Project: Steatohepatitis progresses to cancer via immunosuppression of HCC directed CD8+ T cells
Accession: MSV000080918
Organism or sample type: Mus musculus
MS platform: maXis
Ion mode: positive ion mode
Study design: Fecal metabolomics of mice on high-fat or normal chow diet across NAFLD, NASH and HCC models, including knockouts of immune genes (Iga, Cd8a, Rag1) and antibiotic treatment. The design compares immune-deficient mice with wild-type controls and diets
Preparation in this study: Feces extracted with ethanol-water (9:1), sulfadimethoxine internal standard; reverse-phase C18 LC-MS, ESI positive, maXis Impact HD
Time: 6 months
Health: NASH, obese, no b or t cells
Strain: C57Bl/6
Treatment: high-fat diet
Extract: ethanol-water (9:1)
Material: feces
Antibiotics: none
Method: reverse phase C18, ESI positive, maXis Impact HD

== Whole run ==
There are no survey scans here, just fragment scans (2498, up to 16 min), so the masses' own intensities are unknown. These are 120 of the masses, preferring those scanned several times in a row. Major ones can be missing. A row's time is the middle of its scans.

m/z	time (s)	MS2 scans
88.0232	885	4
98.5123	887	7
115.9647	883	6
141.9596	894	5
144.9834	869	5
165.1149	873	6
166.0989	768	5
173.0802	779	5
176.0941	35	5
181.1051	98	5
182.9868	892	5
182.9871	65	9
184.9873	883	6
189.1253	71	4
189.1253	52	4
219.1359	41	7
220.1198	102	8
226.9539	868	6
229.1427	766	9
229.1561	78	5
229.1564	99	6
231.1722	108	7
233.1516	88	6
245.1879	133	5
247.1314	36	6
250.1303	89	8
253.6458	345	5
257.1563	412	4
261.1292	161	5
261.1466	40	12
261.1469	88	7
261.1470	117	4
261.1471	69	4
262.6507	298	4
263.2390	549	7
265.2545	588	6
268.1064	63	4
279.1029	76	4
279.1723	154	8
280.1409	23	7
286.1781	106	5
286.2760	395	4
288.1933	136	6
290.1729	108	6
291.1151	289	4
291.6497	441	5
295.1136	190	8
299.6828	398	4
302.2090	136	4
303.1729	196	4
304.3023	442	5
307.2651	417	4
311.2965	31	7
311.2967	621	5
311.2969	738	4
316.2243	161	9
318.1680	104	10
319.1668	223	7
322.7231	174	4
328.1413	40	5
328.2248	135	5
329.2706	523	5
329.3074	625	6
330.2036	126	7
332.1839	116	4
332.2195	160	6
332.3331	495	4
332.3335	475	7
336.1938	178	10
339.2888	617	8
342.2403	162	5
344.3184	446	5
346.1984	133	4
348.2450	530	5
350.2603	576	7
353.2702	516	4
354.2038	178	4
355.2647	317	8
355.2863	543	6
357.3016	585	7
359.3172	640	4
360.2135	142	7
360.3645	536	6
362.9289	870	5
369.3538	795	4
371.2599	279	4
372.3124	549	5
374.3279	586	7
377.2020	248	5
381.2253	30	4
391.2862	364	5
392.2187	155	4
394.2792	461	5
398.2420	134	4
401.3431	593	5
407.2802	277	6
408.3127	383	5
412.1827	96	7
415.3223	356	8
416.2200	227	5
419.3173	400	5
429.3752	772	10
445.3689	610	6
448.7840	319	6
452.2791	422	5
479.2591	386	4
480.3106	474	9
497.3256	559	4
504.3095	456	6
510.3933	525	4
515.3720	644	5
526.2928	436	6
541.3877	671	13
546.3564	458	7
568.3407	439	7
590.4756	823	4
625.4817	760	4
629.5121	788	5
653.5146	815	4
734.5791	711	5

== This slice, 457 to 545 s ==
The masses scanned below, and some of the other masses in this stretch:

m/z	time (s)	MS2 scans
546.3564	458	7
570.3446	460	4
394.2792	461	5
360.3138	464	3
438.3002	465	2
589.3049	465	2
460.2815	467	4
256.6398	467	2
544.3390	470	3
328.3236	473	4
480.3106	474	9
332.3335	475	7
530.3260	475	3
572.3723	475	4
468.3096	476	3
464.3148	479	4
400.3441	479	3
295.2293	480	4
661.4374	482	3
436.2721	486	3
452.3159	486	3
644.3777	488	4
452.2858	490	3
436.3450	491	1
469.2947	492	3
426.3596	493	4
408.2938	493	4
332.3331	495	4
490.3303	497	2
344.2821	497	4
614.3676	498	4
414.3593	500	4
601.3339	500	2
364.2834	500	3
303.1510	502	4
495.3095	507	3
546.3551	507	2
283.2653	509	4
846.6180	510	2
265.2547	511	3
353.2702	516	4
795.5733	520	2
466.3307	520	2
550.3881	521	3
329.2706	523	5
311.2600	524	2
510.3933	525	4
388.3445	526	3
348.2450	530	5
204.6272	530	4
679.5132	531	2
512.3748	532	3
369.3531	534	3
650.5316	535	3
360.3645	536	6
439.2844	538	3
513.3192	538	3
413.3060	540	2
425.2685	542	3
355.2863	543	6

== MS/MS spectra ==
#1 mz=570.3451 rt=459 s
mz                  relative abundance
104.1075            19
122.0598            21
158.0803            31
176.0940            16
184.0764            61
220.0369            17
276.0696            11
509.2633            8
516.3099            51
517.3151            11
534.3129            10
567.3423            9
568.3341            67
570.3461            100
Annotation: Small ions: 104.1075 C5H14NO+.

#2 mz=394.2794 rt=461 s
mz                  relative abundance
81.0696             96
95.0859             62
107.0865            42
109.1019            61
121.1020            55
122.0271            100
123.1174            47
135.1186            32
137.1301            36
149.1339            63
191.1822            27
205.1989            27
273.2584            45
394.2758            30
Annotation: [M+H]+ of C23H39NO2S; best candidate, uncertain: S-geranylgeranyl-cysteine, CC(C)=CCCC(C)=CCCC(C)=CCCC(C)=CCSCC(N)C(=O)O. (p = 0.55). Class: Prenol lipids.
Chance of each structure for C23H39NO2S [M+H]+: S-geranylgeranyl-cysteine, CC(C)=CCCC(C)=CCCC(C)=CCCC(C)=CCSCC(N)C(=O)O, p=55% | CC(C)=CCCC(C)=CCC(C=C(C)CCC=C(C)C)SCC(N)C(=O)O, p=6% | CC(C)=CCCC(C)=CCCC(C)=CCCC(C)=CCNC(CS)C(=O)O, p=5% | CC(C)=CCCC(C)=CCCC(C)=CCCC(C)=CCOC(=O)C(N)CS, p=3% | other, p=31%
Fragment ions: 394.2758: C23H40NO2S+ (precursor) | 273.2584: C20H33+ (C3H7NO2S lost) | 191.1822: C14H23+ | 149.1339: C11H17+ | 135.1186: C10H15+ | 123.1174: C9H15+ | 122.0271: C3H8NO2S+ | 121.1020: C9H13+ | 109.1019: C8H13+ | 107.0865: C8H11+ | 95.0859: C7H11+ | 81.0696: C6H9+

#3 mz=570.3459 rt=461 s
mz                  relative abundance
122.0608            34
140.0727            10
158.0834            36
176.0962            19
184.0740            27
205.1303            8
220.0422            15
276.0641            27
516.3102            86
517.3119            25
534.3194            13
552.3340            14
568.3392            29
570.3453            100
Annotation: Neutral losses: H2O to 552.3340. Small ions: 140.0727 C7H10NO2+.

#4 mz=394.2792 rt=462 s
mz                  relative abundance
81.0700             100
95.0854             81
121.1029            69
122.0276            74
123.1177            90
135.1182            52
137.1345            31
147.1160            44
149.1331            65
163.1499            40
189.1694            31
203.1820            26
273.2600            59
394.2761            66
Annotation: [M+H]+ of C23H39NO2S; best candidate, uncertain: S-geranylgeranyl-cysteine, CC(C)=CCCC(C)=CCCC(C)=CCCC(C)=CCSCC(N)C(=O)O. (p = 0.54).
Chance of each structure for C23H39NO2S [M+H]+: S-geranylgeranyl-cysteine, CC(C)=CCCC(C)=CCCC(C)=CCCC(C)=CCSCC(N)C(=O)O, p=54% | CC(C)=CCCC(C)=CCC(C=C(C)CCC=C(C)C)SCC(N)C(=O)O, p=6% | CC(C)=CCCC(C)=CCCC(C)=CCCC(C)=CCNC(CS)C(=O)O, p=5% | CC(C)=CCCC(C)=CCCC(C)=CCCC(C)=CCOC(=O)C(N)CS, p=3% | other, p=32%
Fragment ions: 394.2761: C23H40NO2S+ (precursor) | 189.1694: C11H25S+ | 163.1499: C12H19+ | 149.1331: C11H17+ | 137.1345: C10H17+ | 135.1182: C10H15+ | 123.1177: C9H15+ | 122.0276: C3H8NO2S+ | 121.1029: C9H13+ | 95.0854: C7H11+ | 81.0700: C6H9+

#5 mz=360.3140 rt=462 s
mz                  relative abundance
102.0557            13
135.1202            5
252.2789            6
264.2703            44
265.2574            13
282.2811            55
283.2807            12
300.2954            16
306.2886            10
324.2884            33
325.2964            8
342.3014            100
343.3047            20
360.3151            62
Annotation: A weak lead: Cer 20:0;O3, C20H41NO4, [M+H]+. This scan alone may not settle the call. (p = 0.51).
Fragment ions: 360.3151: C20H42NO4+ (precursor) | 342.3014: C20H40NO3+ (H2O lost) | 324.2884: C20H38NO2+ (2 H2O lost) | 282.2811: C18H36NO+ (C2H6O3 lost) | 264.2703: C18H34N+ | 102.0557: C4H8NO2+

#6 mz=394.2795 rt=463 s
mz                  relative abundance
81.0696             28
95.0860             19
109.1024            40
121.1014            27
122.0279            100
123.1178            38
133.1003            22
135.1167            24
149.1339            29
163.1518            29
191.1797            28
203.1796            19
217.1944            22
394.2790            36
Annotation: Best ion formula, uncertain: C23H40NO2S+. (p = 0.63).
Chance of each structure for C23H39NO2S [M+H]+: S-geranylgeranyl-cysteine, CC(C)=CCCC(C)=CCCC(C)=CCCC(C)=CCSCC(N)C(=O)O, p=43% | other, p=57%
Fragment ions: 394.2790: C23H40NO2S+ (precursor) | 217.1944: C16H25+ (C7H15NO2S lost) | 203.1796: C15H23+ (C8H17NO2S lost) | 191.1797: C14H23+ | 149.1339: C11H17+ | 135.1167: C10H15+ | 133.1003: C10H13+ | 123.1178: C9H15+ | 122.0279: C3H8NO2S+ | 121.1014: C9H13+ | 109.1024: C8H13+ | 95.0860: C7H11+ | 81.0696: C6H9+

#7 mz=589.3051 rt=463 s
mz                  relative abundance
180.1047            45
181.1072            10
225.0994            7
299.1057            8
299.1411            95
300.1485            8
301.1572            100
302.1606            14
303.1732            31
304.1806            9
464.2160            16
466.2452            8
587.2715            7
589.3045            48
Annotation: Ion C33H41N4O6+, likely [M+H]+ of C33H40N4O6; structure open. (p = 0.89). Class: Tetrapyrroles and derivatives.
Fragment ions: 589.3045: C33H41N4O6+ (precursor) | 464.2160: C26H30N3O5+ (C7H11NO lost) | 304.1806: C20H22N3+ | 301.1572: C17H21N2O3+ | 299.1411: C17H19N2O3+ | 225.0994: C9H13N4O3+

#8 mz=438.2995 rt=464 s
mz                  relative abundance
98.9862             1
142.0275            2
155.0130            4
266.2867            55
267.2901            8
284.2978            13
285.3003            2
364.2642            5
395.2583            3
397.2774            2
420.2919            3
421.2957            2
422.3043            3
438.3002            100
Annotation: C21H44NO6P, [M+H]+: LPE O-16:1 or an isomer (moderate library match). Class: ether lysophosphatidylethanolamine.
Fragment ions: 438.3002: C21H45NO6P+ (precursor) | 364.2642: C18H39NO4P+ (C3H6O2 lost) | 284.2978: C18H38NO+ (C3H7O5P lost) | 266.2867: C18H36N+ (C3H9O6P lost) | 142.0275: C2H9NO4P+ | 98.9862: H4O4P+

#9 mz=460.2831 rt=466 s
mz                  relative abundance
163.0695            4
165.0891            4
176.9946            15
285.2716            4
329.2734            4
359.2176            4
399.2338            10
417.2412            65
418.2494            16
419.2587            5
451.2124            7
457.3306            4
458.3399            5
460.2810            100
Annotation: Elutes with scan 8, and the two masses fit one molecule, C21H44NO6P, as [M+H]+ there and [M+Na]+ here. A weak lead: LPE O-16:1, C21H44NO6P, [M+Na]+. (p = 0.56).
Fragment ions: 460.2810: C21H44NNaO6P+ (precursor) | 417.2412: C19H39NaO6P+ (C2H5N lost) | 165.0891: C8H14NaO2+

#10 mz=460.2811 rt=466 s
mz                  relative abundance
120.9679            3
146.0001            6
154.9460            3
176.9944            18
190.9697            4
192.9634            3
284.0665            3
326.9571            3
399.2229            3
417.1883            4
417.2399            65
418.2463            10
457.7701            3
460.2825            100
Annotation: Appears at about the same time as scan 8, and the two masses fit one molecule, C21H44NO6P, as [M+H]+ there and [M+Na]+ here. A weak lead: LPE O-16:1, C21H44NO6P, [M+Na]+. (p = 0.51).
Fragment ions: 460.2825: C21H44NNaO6P+ (precursor) | 417.2399: C19H39NaO6P+ (C2H5N lost) | 146.0001: C4H5NO3P+ | 120.9679: C2H2O4P+

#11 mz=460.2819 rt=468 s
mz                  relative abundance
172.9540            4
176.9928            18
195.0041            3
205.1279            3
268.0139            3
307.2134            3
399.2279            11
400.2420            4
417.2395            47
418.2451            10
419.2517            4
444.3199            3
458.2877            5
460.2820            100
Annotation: Elutes with scan 8, and the two masses fit one molecule, C21H44NO6P, as [M+H]+ there and [M+Na]+ here. A weak lead: LPE O-16:1, C21H44NO6P, [M+Na]+. (p = 0.58).
Fragment ions: 460.2820: C21H44NNaO6P+ (precursor) | 419.2517: C19H41NaO6P+ (C2H3N lost) | 417.2395: C19H39NaO6P+ (C2H5N lost) | 399.2279: C19H37NaO5P+ (C2H7NO lost) | 195.0041: C3H9NaO6P+ | 176.9928: C3H7NaO5P+

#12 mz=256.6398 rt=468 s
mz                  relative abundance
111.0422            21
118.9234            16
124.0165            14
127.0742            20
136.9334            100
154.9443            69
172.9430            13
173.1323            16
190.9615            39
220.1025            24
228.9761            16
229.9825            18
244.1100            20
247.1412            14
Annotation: Likely inorganic or metal-containing ion. This scan alone may not settle the call. (p = 0.56)

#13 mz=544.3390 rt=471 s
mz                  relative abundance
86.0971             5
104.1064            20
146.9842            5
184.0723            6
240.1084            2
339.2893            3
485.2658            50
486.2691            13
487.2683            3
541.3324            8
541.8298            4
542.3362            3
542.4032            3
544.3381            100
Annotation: Ion C26H52NNaO7P+, likely [M+Na]+ of C26H52NO7P; structure open. (p = 0.95).
Fragment ions: 485.2658: C23H43NaO7P+ (C3H9N lost) | 146.9842: C4H4O4P+ | 104.1064: C5H14NO+ | 86.0971: C5H12N+

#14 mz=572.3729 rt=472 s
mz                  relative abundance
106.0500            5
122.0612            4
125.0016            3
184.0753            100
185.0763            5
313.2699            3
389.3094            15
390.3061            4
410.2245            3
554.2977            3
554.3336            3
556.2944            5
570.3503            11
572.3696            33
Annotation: Ion C30H55NO7P+, likely [M+H]+ of C30H54NO7P; structure open. (p = 0.90). Class: Glycerophospholipids.
Fragment ions: 572.3696: C30H55NO7P+ (precursor) | 106.0500: C3H8NO3+

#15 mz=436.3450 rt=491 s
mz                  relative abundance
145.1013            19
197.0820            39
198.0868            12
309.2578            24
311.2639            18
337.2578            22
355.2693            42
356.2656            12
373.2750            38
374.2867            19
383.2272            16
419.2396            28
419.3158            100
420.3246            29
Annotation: Best ion formula, uncertain: C26H46NO4+. (p = 0.85).
Chance of each structure for C26H42O4 [M+NH4]+: COC(=O)CCC(C)C1CCC2C3CCC4CC(O)CCC4(C)C3=CC(OC)C12C, p=19% | other, p=81%
Fragment ions: 419.3158: C26H43O4+ (NH3 lost) | 373.2750: C24H37O3+ | 309.2578: C23H33+ | 197.0820: C10H13O4+ | 145.1013: C11H13+

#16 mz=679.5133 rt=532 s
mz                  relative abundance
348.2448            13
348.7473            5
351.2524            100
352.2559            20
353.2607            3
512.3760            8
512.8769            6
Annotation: Probably MG 16:1, C19H36O4, as [2M+Na]+. Another ion of the same compound would help confirm this. (p = 0.73)

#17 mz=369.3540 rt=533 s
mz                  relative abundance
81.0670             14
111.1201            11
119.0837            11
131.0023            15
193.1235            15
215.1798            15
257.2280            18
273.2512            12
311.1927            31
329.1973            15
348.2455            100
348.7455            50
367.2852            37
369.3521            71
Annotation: Best ion formula, uncertain: C27H45+. This scan alone may not settle the call. Much of the strong signal is not assigned to this ion.

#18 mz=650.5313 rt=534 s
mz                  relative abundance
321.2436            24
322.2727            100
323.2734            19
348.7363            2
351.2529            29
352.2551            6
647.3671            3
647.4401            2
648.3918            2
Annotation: Tentative formulas, best first: C34H72N3O8+ 0.09.

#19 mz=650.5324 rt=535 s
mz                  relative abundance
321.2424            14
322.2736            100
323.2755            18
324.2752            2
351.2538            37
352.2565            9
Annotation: Tentative formulas, best first: C34H72N3O8+ 0.10.

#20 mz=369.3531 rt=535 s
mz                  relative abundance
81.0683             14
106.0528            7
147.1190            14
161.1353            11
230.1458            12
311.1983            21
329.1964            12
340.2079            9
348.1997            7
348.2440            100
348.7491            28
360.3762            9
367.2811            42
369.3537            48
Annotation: Best ion formula, uncertain: C27H45+. This scan alone may not settle the call. Much of the strong signal is not assigned to this ion.

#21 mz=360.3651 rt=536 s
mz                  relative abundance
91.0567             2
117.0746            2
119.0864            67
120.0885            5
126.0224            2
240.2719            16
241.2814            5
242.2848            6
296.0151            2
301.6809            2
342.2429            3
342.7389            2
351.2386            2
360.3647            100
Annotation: Best ion formula, uncertain: C25H46N+. This scan alone may not settle the call. (p = 0.89).
Fragment ions: 360.3647: C25H46N+ (precursor) | 242.2848: C16H36N+ (C9H10 lost) | 240.2719: C16H34N+ (C9H12 lost) | 119.0864: C9H11+

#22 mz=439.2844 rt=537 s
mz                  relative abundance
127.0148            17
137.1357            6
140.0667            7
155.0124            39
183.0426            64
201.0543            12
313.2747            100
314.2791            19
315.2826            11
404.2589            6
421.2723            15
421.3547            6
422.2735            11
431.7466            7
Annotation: [M+H]+ of C21H43O7P; a weak lead is CCCCCCCCCCCCCCCC(=O)OCC(O)COP(=O)(O)OCC or something close to it. (p = 0.56). Class: Glycerophospholipids.
Fragment ions: 421.2723: C21H42O6P+ (H2O lost) | 313.2747: C19H37O3+ (C2H7O4P lost) | 183.0426: C5H12O5P+ | 127.0148: C2H8O4P+

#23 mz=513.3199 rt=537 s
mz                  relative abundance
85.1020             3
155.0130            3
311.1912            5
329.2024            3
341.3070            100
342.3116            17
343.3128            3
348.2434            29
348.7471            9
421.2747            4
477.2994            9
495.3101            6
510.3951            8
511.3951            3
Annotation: Probably LPG 18:0, C24H49O9P, as [M+H]+. (p = 0.72).
Fragment ions: 495.3101: C24H48O8P+ (H2O lost) | 477.2994: C24H46O7P+ (2 H2O lost) | 341.3070: C21H41O3+ (C3H9O6P lost)

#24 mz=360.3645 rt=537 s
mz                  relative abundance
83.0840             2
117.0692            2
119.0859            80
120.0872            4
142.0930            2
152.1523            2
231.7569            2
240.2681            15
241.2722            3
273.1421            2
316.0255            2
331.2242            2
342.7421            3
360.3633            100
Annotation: Best ion formula, uncertain: C25H46N+. This scan alone may not settle the call. (p = 0.89).
Fragment ions: 360.3633: C25H46N+ (precursor) | 240.2681: C16H34N+ (C9H12 lost) | 119.0859: C9H11+

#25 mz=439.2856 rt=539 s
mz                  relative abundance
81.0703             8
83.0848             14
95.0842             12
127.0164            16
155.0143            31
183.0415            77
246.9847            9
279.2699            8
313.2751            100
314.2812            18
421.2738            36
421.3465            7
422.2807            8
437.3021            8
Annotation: [M+H]+ of C21H43O7P; a weak lead is CCCCCCCCCCCCCCCC(=O)OCC(O)COP(=O)(O)OCC or something close to it. (p = 0.56). Class: Glycerophospholipids.
Fragment ions: 421.2738: C21H42O6P+ (H2O lost) | 313.2751: C19H37O3+ (C2H7O4P lost) | 279.2699: C19H35O+ | 183.0415: C5H12O5P+ | 127.0164: C2H8O4P+ | 83.0848: C6H11+ | 81.0703: C6H9+

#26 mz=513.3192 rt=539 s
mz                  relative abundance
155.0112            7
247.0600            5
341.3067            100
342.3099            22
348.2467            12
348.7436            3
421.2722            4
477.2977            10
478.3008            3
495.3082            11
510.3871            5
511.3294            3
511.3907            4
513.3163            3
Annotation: Probably LPG 18:0, C24H49O9P, as [M+H]+. (p = 0.71).
Fragment ions: 513.3163: C24H50O9P+ (precursor) | 495.3082: C24H48O8P+ (H2O lost) | 477.2977: C24H46O7P+ (2 H2O lost) | 341.3067: C21H41O3+ (C3H9O6P lost) | 155.0112: C3H8O5P+

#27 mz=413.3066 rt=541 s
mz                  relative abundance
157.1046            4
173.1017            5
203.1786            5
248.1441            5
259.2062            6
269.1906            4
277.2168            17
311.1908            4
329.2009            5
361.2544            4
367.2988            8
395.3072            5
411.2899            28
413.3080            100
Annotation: Best ion formula, uncertain: C27H41O3+.

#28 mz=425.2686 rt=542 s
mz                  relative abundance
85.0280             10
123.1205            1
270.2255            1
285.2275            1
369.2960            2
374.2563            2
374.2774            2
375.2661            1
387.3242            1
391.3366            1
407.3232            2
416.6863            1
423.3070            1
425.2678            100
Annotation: Best ion formula, uncertain: C20H42O7P+. This scan alone may not settle the call.

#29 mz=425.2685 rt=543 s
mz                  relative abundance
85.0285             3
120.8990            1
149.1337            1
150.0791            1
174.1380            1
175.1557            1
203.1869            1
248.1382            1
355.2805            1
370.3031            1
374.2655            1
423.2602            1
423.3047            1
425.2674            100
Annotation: Best ion formula, uncertain: C20H42O7P+. This scan alone may not settle the call.

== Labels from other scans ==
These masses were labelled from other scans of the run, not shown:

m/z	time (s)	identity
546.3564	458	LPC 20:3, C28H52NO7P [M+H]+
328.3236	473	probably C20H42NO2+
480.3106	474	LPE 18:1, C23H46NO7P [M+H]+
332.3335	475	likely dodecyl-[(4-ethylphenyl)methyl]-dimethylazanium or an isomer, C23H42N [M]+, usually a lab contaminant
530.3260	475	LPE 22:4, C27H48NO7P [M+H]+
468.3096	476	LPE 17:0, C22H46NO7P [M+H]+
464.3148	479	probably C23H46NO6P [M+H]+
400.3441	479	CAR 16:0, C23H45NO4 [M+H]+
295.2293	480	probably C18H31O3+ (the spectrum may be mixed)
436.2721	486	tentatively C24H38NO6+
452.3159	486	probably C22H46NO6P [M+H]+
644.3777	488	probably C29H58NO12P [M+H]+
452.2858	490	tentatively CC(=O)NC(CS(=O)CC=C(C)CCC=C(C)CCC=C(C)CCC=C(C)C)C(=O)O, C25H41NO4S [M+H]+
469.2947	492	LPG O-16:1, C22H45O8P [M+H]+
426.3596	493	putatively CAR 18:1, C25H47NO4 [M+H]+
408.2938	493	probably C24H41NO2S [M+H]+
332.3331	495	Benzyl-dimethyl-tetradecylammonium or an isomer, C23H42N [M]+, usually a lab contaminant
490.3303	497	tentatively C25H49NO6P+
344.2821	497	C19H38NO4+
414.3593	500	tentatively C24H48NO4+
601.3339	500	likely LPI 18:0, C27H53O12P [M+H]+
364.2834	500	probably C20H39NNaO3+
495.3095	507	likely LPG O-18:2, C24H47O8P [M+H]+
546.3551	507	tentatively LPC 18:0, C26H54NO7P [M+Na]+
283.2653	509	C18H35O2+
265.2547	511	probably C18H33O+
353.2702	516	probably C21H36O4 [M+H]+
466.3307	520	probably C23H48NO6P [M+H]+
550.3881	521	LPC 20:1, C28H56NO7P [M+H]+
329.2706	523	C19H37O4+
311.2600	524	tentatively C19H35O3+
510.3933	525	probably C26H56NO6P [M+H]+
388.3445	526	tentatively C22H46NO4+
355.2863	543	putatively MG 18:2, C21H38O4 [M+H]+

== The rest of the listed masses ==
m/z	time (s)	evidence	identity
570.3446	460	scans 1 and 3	unknown
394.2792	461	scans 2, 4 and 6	tentatively S-geranylgeranyl-cysteine, C23H39NO2S [M+H]+
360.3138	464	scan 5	tentatively Cer 20:0;O3, C20H41NO4 [M+H]+
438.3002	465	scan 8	tentatively LPE O-16:1 or an isomer, C21H44NO6P [M+H]+
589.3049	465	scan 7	probably C33H40N4O6 [M+H]+
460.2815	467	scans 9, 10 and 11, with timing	probably [M+Na]+ of the molecule that gives 438.3002 (tentatively LPE O-16:1 or an isomer)
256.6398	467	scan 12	probably an inorganic or metal-containing ion
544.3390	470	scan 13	probably C26H52NO7P [M+Na]+
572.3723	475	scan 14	probably C30H54NO7P [M+H]+
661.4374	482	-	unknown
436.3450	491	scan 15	tentatively C26H46NO4+
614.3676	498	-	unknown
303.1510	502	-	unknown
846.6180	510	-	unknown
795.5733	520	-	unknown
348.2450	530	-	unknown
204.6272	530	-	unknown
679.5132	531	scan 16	likely MG 16:1, C19H36O4 [2M+Na]+
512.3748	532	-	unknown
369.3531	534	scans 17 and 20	tentatively C27H45+ (the spectrum may be mixed)
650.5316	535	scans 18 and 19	unknown
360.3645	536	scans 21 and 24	tentatively C25H46N+
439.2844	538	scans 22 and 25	tentatively CCCCCCCCCCCCCCCC(=O)OCC(O)COP(=O)(O)OCC or an isomer, C21H43O7P [M+H]+
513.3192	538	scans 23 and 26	likely LPG 18:0, C24H49O9P [M+H]+
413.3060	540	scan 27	tentatively C27H41O3+
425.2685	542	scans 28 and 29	tentatively C20H42O7P+

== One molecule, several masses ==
- At 465 s, 2 masses probably come from one molecule, tentatively LPE O-16:1 or an isomer (C21H44NO6P): 438.3002 [M+H]+ and 460.2815 [M+Na]+.